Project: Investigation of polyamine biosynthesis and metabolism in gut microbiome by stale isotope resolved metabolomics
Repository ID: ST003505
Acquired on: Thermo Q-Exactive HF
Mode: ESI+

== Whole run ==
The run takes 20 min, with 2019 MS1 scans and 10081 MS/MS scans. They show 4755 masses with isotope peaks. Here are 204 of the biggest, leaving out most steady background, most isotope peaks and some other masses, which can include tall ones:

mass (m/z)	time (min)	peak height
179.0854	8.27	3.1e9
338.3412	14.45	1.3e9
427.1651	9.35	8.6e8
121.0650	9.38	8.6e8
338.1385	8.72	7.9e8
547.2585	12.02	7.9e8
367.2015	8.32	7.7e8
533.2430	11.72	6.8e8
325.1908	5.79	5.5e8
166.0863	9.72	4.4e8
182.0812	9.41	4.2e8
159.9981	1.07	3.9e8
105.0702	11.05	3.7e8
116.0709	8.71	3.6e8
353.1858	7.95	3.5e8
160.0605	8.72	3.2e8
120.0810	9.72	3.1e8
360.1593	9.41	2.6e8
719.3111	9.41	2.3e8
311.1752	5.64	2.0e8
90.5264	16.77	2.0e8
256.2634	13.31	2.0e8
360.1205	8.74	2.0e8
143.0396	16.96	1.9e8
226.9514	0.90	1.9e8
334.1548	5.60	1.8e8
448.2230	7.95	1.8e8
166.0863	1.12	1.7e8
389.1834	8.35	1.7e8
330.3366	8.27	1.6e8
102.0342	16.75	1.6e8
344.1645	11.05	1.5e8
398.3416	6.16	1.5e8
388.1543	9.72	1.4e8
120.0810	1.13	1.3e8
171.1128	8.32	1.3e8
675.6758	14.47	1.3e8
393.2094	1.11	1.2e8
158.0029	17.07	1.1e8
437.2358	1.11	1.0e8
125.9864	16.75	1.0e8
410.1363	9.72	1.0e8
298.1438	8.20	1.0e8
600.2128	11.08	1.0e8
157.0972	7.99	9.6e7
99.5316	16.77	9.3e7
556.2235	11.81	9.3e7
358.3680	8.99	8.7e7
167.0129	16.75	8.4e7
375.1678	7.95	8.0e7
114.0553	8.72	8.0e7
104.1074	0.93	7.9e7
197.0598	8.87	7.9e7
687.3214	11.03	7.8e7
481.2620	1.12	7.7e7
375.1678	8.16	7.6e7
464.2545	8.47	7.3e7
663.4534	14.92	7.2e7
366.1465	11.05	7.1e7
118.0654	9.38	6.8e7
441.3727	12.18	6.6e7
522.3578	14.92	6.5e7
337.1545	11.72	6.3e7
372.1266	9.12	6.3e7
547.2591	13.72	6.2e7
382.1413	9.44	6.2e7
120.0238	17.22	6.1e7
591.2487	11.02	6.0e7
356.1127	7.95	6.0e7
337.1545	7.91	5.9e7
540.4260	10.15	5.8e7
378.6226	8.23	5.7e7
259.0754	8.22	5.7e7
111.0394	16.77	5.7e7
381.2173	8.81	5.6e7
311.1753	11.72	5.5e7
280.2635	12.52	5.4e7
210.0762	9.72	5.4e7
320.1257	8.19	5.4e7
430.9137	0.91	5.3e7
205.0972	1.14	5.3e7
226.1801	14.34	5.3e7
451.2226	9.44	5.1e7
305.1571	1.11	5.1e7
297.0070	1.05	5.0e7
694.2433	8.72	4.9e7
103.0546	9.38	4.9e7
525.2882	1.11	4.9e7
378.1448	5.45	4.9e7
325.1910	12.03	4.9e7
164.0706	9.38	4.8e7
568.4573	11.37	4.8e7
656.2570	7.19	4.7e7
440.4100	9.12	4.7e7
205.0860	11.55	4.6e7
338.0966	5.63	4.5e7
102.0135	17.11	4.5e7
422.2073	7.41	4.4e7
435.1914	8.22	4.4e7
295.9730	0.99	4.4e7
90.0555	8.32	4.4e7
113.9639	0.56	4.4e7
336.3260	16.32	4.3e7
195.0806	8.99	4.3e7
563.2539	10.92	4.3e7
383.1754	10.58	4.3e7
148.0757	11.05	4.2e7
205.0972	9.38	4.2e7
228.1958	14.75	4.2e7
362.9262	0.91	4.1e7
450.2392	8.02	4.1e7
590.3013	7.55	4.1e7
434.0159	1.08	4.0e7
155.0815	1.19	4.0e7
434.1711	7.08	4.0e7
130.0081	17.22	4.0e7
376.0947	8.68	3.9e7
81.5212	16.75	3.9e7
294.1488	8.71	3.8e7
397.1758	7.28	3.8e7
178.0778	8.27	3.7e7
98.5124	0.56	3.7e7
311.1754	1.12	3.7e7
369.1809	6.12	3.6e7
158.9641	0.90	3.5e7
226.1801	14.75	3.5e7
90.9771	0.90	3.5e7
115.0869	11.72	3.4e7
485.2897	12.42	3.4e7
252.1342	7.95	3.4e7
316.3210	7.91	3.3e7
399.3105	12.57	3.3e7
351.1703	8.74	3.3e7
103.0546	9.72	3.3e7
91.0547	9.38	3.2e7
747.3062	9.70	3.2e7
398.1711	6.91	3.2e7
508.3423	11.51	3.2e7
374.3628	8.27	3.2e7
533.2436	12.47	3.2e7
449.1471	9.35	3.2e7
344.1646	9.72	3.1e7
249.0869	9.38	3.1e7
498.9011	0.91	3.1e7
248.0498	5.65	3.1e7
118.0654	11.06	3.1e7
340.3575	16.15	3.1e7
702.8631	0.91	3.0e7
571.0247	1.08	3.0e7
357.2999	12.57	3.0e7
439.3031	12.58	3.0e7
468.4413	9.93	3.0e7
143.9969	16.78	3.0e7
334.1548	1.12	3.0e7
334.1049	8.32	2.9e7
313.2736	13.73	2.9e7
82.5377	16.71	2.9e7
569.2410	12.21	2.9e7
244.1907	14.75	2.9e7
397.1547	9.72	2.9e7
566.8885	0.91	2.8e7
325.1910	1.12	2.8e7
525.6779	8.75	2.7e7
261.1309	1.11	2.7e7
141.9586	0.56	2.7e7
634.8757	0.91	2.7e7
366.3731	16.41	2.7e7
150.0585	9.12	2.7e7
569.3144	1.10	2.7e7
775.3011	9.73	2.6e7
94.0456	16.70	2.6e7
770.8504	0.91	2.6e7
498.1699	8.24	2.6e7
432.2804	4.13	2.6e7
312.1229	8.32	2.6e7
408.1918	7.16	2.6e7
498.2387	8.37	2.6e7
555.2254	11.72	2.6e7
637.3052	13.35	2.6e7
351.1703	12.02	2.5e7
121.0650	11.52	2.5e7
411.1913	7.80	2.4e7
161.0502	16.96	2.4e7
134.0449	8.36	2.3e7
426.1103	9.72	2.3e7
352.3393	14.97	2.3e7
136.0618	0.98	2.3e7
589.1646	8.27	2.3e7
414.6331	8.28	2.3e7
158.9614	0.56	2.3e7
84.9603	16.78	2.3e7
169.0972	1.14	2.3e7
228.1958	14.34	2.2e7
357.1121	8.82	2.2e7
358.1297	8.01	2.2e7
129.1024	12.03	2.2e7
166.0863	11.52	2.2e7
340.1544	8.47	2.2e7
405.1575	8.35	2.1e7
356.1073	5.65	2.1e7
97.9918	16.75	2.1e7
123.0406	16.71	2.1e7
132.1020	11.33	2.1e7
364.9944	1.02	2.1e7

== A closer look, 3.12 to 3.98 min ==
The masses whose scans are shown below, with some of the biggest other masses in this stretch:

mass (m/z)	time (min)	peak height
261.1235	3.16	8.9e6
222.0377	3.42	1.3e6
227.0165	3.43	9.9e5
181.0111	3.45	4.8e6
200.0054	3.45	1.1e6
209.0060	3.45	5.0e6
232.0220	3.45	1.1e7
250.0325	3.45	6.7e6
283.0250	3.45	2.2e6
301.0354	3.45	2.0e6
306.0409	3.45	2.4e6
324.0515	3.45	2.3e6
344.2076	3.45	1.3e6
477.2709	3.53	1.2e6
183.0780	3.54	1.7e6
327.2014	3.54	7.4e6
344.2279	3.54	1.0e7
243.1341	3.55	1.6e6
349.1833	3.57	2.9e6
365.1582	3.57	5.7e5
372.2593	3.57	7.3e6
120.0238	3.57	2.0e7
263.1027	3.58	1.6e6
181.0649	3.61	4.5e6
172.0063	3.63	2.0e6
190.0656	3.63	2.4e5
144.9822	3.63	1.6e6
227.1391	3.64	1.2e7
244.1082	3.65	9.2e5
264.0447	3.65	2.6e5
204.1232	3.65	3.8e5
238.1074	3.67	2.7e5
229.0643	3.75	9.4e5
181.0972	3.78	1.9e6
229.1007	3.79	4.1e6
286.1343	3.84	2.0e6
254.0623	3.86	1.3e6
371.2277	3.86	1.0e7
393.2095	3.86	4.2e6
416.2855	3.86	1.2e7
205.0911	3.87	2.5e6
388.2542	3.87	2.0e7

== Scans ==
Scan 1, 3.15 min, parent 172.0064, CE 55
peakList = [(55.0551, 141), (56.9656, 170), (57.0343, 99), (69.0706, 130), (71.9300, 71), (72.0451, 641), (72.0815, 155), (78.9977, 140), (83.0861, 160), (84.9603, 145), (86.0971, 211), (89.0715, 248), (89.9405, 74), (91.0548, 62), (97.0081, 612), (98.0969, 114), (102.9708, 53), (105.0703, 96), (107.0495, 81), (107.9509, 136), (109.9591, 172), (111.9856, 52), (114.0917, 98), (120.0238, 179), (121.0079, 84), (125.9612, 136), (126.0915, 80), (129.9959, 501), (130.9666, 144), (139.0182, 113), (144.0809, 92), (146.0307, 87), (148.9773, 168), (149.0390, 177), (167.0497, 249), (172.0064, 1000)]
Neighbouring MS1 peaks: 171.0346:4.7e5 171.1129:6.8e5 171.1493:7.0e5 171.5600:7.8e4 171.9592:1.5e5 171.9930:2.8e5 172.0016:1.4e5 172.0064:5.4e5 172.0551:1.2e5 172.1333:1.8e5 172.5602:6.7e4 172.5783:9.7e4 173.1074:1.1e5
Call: Neutral losses: C2H2O to 129.9959. The spectrum may be mixed.

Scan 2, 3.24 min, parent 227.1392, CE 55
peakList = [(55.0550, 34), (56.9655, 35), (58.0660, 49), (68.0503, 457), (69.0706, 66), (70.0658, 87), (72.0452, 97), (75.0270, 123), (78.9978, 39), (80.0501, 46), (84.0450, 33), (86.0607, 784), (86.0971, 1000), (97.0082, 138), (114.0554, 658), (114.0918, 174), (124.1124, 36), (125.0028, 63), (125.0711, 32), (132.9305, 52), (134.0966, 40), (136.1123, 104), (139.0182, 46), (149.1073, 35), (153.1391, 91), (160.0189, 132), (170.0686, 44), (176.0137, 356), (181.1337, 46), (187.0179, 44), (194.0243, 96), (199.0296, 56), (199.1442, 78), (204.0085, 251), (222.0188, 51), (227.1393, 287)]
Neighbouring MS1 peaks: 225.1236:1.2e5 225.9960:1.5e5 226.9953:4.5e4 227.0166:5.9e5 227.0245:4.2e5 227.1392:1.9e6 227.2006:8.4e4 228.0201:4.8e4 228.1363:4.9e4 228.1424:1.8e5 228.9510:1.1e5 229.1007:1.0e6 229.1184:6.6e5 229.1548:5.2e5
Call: [M+H]+ of C11H18N2O3; a weak lead is cyclo(L-Leu-L-4-Hyp), CC(C)CC1NC(=O)C2CC(O)CN2C1=O or something close to it. Likely class: Carboxylic acids and derivatives.
Peaks: 58.0660 C3H8N+; 68.0503 C4H6N+; 69.0706 C5H9+; 70.0658 C4H8N+; 72.0452 C3H6NO+; 80.0501 C5H6N+; 86.0607 C4H8NO+; 86.0971 C5H12N+; 114.0554 C5H8NO2+; 114.0918 C6H12NO+; 136.1123 C9H14N+ loss of C2H5NO3; 153.1391 C9H17N2+ loss of C2H2O3; 181.1337 C10H17N2O+ loss of CH2O2; 199.1442 C10H19N2O2+ loss of CO; 227.1393 C11H19N2O3+ precursor
Structure candidates for C11H18N2O3 [M+H]+, most likely first: cyclo(L-Leu-L-4-Hyp), CC(C)CC1NC(=O)C2CC(O)CN2C1=O, p=0.40; CC(C)CC1NC(=O)C2C(O)CCN2C1=O, p=0.26; CCC(C)C1NC(=O)C2C(O)CCN2C1=O, p=0.05; CCC(C)C1NC(=O)C2CCC(O)N2C1=O, p=0.04; CC(C)CC1N=C(O)C2CCC(O)N2C1=O, p=0.03; other, p=0.22

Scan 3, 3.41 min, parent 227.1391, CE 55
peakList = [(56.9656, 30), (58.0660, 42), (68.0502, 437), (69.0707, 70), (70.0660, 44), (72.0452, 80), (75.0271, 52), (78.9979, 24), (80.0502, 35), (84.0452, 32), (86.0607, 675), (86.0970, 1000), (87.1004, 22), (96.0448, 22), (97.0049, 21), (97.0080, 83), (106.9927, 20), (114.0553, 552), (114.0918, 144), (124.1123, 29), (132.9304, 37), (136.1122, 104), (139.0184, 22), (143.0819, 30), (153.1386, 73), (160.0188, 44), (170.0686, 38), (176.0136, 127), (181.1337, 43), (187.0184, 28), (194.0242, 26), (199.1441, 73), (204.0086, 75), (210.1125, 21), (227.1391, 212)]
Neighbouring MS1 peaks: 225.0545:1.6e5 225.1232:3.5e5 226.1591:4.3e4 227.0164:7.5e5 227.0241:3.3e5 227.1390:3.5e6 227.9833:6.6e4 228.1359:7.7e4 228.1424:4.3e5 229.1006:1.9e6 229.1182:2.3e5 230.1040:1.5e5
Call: Tentative: cyclo(L-Leu-L-4-Hyp) (C11H18N2O3, [M+H]+), CC(C)CC1NC(=O)C2CC(O)CN2C1=O, or a close isomer.
Peaks: 58.0660 C3H8N+; 68.0502 C4H6N+; 69.0707 C5H9+; 70.0660 C4H8N+; 72.0452 C3H6NO+; 80.0502 C5H6N+; 86.0607 C4H8NO+; 86.0970 C5H12N+; 96.0448 C5H6NO+; 114.0553 C5H8NO2+; 114.0918 C6H12NO+; 124.1123 C8H14N+; 136.1122 C9H14N+ loss of C2H5NO3; 143.0819 C6H11N2O2+ loss of C5H8O; 153.1386 C9H17N2+ loss of C2H2O3; 181.1337 C10H17N2O+ loss of CH2O2; 199.1441 C10H19N2O2+ loss of CO; 210.1125 C11H16NO3+ loss of NH3; 227.1391 C11H19N2O3+ precursor

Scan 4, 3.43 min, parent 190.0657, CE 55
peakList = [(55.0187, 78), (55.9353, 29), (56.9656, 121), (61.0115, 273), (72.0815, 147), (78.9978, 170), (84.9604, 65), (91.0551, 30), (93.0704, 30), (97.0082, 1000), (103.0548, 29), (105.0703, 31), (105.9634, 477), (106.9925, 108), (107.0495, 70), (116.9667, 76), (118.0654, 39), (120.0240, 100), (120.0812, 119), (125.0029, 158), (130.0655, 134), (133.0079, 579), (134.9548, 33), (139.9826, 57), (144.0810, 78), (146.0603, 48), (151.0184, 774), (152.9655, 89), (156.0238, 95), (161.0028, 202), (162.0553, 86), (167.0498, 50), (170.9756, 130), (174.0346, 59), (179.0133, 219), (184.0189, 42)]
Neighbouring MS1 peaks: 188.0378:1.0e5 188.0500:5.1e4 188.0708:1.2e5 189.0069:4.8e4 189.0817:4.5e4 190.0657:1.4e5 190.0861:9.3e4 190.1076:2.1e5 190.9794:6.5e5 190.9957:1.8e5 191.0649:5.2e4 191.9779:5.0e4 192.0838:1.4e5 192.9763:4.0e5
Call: Fragments with one fitting formula: 72.0815 C4H10N+. The spectrum may be mixed.

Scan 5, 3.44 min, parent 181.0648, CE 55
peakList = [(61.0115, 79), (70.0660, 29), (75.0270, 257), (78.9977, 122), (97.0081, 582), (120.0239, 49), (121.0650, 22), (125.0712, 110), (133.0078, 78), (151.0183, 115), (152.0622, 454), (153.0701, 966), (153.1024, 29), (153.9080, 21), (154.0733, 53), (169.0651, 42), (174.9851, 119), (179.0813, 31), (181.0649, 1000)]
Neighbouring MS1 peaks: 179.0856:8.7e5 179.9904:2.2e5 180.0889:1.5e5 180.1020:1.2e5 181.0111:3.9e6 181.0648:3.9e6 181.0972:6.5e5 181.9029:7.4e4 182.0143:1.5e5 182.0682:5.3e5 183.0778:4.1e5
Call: The ion is C13H9O+.
Peaks: 152.0622 C12H8+•; 153.0701 C12H9+ loss of CO; 181.0649 C13H9O+ precursor
Structure candidates for C13H8O [M+H]+, most likely first: Fluorenone, O=C1c2ccccc2-c2ccccc21, p=0.34; other, p=0.66

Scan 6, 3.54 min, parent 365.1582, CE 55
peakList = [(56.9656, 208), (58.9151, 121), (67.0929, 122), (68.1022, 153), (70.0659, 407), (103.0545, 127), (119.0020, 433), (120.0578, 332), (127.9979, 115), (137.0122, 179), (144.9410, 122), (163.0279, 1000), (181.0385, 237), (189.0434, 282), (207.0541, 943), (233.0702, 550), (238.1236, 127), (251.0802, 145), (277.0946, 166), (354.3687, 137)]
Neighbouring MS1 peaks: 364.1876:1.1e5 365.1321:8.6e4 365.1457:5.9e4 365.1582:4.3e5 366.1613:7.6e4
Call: Fragments with one fitting formula: 103.0545 C8H7+, 70.0659 C4H8N+. Commonly read as 70.0659 (proline immonium), though other structures fit.

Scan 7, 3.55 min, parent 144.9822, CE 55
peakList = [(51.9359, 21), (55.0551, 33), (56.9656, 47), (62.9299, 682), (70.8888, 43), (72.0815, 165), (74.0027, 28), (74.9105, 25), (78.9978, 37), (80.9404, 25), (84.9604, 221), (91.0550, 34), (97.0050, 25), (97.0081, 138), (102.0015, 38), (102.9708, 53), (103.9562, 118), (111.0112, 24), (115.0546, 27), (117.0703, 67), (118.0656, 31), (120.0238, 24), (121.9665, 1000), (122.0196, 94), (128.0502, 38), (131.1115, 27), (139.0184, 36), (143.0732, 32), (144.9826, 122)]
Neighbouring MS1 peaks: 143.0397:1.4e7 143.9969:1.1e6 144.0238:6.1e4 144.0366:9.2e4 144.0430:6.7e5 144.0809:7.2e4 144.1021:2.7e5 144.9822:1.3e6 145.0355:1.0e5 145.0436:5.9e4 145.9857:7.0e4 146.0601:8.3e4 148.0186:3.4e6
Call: Likely inorganic or metal-containing ion.

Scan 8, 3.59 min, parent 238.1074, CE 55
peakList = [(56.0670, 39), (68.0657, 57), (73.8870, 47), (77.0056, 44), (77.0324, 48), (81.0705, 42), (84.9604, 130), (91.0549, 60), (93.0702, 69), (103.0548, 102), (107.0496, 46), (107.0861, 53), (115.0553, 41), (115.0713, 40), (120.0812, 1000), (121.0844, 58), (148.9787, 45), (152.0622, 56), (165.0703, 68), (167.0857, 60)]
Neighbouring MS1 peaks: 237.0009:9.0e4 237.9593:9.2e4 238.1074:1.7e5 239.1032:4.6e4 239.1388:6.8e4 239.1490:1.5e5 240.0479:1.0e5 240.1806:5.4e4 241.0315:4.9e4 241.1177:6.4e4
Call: Likely N-lactoyl-phenylalanine, CC(O)C(=O)NC(Cc1ccccc1)C(=O)O (C12H15NO4, [M+H]+). Likely class: Carboxylic acids and derivatives.
Peaks: 81.0705 C6H9+; 91.0549 C7H7+ benzyl/tropylium; 93.0702 C7H9+; 103.0548 C8H7+; 107.0496 C7H7O+; 107.0861 C8H11+; 115.0553 C9H7+; 120.0812 C8H10N+ phenylalanine immonium
Structure candidates for C12H15NO4 [M+H]+, most likely first: N-lactoyl-phenylalanine, CC(O)C(=O)NC(Cc1ccccc1)C(=O)O, p=0.86; other, p=0.14

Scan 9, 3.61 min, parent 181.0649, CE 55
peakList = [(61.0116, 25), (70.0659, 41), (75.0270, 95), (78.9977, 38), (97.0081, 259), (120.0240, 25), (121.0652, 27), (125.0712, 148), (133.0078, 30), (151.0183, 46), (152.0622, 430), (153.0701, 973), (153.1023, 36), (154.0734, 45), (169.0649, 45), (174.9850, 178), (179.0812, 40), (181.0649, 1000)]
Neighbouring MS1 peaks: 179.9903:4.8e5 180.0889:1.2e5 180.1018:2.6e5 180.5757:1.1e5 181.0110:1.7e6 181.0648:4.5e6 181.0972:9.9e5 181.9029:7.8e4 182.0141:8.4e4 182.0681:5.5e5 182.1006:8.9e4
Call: The ion is C13H9O+.
Peaks: 152.0622 C12H8+•; 153.0701 C12H9+ loss of CO; 181.0649 C13H9O+ precursor
Structure candidates for C13H8O [M+H]+, most likely first: Fluorenone, O=C1c2ccccc2-c2ccccc21, p=0.34; other, p=0.66

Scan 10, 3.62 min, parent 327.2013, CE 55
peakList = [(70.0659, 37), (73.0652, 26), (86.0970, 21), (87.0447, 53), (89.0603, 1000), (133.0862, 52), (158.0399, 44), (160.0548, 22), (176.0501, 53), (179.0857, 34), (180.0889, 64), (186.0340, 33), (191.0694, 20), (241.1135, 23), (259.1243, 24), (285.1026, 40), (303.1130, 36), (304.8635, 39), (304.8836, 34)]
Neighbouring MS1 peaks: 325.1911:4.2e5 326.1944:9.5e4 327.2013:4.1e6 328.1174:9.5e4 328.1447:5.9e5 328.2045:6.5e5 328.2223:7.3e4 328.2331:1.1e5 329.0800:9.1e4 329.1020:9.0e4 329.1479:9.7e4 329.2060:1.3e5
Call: Tentatively heptaethylene glycol, OCCOCCOCCOCCOCCOCCOCCO (C14H30O8, [M+H]+). Likely class: Organooxygen compounds.
Peaks: 87.0447 C4H7O2+; 89.0603 C4H9O2+; 133.0862 C6H13O3+
Structure candidates for C14H30O8 [M+H]+, most likely first: heptaethylene glycol, OCCOCCOCCOCCOCCOCCOCCO, p=0.58; other, p=0.42

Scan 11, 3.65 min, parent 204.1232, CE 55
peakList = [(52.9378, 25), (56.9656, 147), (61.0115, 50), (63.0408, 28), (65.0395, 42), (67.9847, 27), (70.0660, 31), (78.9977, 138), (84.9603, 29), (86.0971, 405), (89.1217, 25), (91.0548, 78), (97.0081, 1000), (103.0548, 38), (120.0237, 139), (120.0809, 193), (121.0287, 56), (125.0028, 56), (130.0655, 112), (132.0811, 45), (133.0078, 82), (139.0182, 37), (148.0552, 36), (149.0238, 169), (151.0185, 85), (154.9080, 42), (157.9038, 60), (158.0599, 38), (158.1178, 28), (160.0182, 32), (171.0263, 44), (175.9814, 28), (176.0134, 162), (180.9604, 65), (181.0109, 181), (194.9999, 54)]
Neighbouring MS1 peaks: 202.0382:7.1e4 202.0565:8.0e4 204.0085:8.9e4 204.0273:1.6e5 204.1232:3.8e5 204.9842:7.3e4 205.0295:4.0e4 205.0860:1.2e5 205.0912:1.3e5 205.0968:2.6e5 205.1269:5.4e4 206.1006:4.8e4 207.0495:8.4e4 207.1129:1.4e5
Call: The ion is C9H18NO4+. Some main peaks are unassigned, so the spectrum may be mixed.

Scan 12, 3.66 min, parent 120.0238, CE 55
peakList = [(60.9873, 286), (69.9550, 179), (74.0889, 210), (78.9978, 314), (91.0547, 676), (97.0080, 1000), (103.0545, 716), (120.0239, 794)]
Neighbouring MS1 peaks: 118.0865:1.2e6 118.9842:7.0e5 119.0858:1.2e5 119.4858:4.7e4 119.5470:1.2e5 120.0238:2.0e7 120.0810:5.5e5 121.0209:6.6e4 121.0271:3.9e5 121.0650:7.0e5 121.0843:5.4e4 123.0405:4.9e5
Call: No confident match or formula.

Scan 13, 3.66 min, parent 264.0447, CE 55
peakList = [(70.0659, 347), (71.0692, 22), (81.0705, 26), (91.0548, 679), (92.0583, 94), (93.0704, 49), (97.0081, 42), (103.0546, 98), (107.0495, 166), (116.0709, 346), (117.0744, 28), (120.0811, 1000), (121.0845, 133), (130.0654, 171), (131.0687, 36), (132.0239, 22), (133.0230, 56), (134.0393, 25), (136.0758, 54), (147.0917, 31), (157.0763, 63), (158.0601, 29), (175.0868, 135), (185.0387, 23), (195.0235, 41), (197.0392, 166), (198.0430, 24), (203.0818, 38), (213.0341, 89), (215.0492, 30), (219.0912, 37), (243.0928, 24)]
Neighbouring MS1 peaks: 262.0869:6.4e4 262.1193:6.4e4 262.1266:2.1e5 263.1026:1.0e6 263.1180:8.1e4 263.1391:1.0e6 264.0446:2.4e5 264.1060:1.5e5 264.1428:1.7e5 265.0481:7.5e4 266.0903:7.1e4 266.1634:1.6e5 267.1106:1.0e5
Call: Fragments with one fitting formula: 157.0763 C10H9N2+, 130.0654 C9H8N+, 107.0495 C7H7O+, 103.0546 C8H7+, 91.0548 C7H7+. Commonly read as 130.0654 (indole methylene), 91.0548 (benzyl or tropylium), though other structures fit. The spectrum may be mixed.

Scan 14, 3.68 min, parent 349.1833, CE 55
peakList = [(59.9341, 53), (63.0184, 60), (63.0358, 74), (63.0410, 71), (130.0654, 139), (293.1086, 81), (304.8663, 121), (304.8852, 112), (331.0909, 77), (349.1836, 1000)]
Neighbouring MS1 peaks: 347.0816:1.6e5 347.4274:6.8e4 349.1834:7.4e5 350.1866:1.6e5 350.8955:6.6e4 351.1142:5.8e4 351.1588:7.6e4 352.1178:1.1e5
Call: Elutes with scan 10, and together they fit one molecule, C14H30O8, as [M+H]+ there and [M+Na]+ here. So this ion is probably C14H30NaO8+.

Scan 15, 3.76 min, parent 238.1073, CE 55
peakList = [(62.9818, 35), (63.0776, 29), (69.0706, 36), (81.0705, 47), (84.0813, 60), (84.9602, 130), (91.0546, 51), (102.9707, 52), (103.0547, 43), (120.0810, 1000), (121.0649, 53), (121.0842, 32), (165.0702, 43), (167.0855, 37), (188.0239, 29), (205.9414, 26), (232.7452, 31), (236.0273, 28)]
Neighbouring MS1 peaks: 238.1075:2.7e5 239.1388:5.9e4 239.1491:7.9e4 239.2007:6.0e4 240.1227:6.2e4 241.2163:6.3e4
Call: Likely formula C12H15NO4 ([M+H]+, ion C12H16NO4+). Likely class: Carboxylic acids and derivatives.
Peaks: 81.0705 C6H9+; 84.0813 C5H10N+; 91.0546 C7H7+; 103.0547 C8H7+; 120.0810 C8H10N+; 121.0649 C8H9O+
Structure candidates for C12H15NO4 [M+H]+, most likely first: N-lactoyl-phenylalanine, CC(O)C(=O)NC(Cc1ccccc1)C(=O)O, p=0.06; 2-[(2S)-2-amino-3-phenylpropanoyl]oxypropanoic acid, CC(OC(=O)C(N)Cc1ccccc1)C(=O)O, p=0.04; other, p=0.90

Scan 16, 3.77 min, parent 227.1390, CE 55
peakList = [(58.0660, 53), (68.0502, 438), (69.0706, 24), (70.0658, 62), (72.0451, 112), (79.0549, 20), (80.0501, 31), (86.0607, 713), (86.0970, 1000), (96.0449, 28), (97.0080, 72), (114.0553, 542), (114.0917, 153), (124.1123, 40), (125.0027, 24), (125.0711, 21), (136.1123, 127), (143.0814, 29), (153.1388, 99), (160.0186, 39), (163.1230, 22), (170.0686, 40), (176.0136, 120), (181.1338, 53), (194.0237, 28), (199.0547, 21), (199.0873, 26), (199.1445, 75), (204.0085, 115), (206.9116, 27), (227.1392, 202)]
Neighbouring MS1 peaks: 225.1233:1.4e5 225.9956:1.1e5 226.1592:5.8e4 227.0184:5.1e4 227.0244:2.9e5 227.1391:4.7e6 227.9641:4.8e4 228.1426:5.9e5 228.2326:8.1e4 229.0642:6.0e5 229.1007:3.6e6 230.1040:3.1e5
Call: C11H18N2O3, [M+H]+: cyclo(L-Leu-L-4-Hyp) or an isomer (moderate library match). CC(C)CC1NC(=O)C2CC(O)CN2C1=O.
Peaks: 58.0660 C3H8N+; 68.0502 C4H6N+; 69.0706 C5H9+; 70.0658 C4H8N+; 72.0451 C3H6NO+; 80.0501 C5H6N+; 86.0607 C4H8NO+; 86.0970 C5H12N+; 96.0449 C5H6NO+; 114.0553 C5H8NO2+; 114.0917 C6H12NO+; 124.1123 C8H14N+; 136.1123 C9H14N+ loss of C2H5NO3; 143.0814 C6H11N2O2+ loss of C5H8O; 153.1388 C9H17N2+ loss of C2H2O3; 181.1338 C10H17N2O+ loss of CH2O2; 199.1445 C10H19N2O2+ loss of CO; 227.1392 C11H19N2O3+ precursor

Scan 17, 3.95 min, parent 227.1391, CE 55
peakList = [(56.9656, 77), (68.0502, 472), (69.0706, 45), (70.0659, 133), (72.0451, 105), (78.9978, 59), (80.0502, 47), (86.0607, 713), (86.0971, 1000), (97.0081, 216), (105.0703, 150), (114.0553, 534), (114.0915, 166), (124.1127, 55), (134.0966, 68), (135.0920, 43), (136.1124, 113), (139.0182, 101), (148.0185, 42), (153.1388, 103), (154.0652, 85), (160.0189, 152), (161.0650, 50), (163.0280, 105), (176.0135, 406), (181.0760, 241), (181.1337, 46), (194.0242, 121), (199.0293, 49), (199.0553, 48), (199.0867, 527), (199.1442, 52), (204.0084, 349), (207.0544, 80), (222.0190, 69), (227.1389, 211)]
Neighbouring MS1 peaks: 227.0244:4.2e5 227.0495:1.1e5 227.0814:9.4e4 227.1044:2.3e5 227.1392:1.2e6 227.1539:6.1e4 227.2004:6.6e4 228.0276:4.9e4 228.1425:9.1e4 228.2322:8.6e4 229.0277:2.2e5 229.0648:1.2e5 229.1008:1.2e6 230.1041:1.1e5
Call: The ion is C11H19N2O3+. Likely class: Carboxylic acids and derivatives.
Peaks: 68.0502 C4H6N+; 69.0706 C5H9+; 70.0659 C4H8N+; 72.0451 C3H6NO+; 80.0502 C5H6N+; 86.0607 C4H8NO+; 86.0971 C5H12N+; 105.0703 C8H9+; 114.0553 C5H8NO2+; 114.0915 C6H12NO+; 124.1127 C8H14N+; 134.0966 C9H12N+ loss of C2H7NO3; 135.0920 C8H11N2+ loss of C3H8O3; 136.1124 C9H14N+ loss of C2H5NO3; 153.1388 C9H17N2+ loss of C2H2O3; 181.1337 C10H17N2O+ loss of CH2O2; 199.1442 C10H19N2O2+ loss of CO; 227.1389 C11H19N2O3+ precursor
Structure candidates for C11H18N2O3 [M+H]+, most likely first: cyclo(2-Hydroxy-Pro-Leu), CC(C)CC1NC(=O)C2(O)CCCN2C1=O, p=0.07; cyclo(L-Leu-L-4-Hyp), CC(C)CC1NC(=O)C2CC(O)CN2C1=O, p=0.07; other, p=0.86

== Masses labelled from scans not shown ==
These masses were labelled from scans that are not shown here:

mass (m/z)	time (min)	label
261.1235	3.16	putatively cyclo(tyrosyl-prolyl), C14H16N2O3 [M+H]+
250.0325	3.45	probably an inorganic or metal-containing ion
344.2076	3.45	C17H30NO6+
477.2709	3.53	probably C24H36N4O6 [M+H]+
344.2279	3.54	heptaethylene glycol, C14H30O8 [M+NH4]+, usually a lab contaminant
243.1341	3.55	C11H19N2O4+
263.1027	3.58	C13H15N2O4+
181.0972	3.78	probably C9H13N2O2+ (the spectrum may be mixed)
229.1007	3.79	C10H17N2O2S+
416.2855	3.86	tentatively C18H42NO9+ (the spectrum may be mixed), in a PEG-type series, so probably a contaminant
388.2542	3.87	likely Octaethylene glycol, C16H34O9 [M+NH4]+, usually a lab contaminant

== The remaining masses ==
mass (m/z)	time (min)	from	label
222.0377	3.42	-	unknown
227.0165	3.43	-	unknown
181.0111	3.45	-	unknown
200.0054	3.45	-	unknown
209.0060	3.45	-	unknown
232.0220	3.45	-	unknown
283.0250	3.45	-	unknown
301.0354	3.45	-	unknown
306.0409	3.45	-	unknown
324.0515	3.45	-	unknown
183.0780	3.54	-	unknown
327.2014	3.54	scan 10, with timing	probably [M+H]+ of the molecule that gives 344.2279 (heptaethylene glycol), usually a lab contaminant
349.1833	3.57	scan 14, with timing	probably [M+Na]+ of the molecule that gives 344.2279 (heptaethylene glycol), usually a lab contaminant
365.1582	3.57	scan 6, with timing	probably [M+K]+ of the molecule that gives 344.2279 (heptaethylene glycol), usually a lab contaminant
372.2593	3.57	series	probably an ethoxylated polymer, in a series with steps of C2H4O
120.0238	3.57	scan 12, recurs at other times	unknown (perhaps background, or a peak's tail)
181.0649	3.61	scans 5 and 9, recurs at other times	C13H9O+ (perhaps background, or a peak's tail)
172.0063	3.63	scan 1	unknown
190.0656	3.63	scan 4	unknown
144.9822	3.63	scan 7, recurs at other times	probably an inorganic or metal-containing ion (perhaps background, or a peak's tail)
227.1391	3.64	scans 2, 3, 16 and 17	tentatively cyclo(L-Leu-L-4-Hyp) or an isomer, C11H18N2O3 [M+H]+
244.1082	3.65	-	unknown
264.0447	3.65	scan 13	unknown
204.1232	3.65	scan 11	probably C9H18NO4+ (the spectrum may be mixed)
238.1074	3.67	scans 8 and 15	likely N-lactoyl-phenylalanine, C12H15NO4 [M+H]+
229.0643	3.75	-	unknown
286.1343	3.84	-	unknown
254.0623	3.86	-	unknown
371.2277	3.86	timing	probably [M+H]+ of the molecule that gives 388.2542 (likely Octaethylene glycol), usually a lab contaminant
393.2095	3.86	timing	probably [M+Na]+ of the molecule that gives 388.2542 (likely Octaethylene glycol), usually a lab contaminant
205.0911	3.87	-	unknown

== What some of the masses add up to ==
- At 3.54 min, 4 masses probably come from one molecule, heptaethylene glycol (C14H30O8), usually a lab contaminant: 344.2279 [M+NH4]+, 327.2014 [M+H]+, 349.1833 [M+Na]+ and 365.1582 [M+K]+.
- At 3.87 min, 3 masses probably come from one molecule, likely Octaethylene glycol (C16H34O9), usually a lab contaminant: 388.2542 [M+NH4]+, 371.2277 [M+H]+ and 393.2095 [M+Na]+.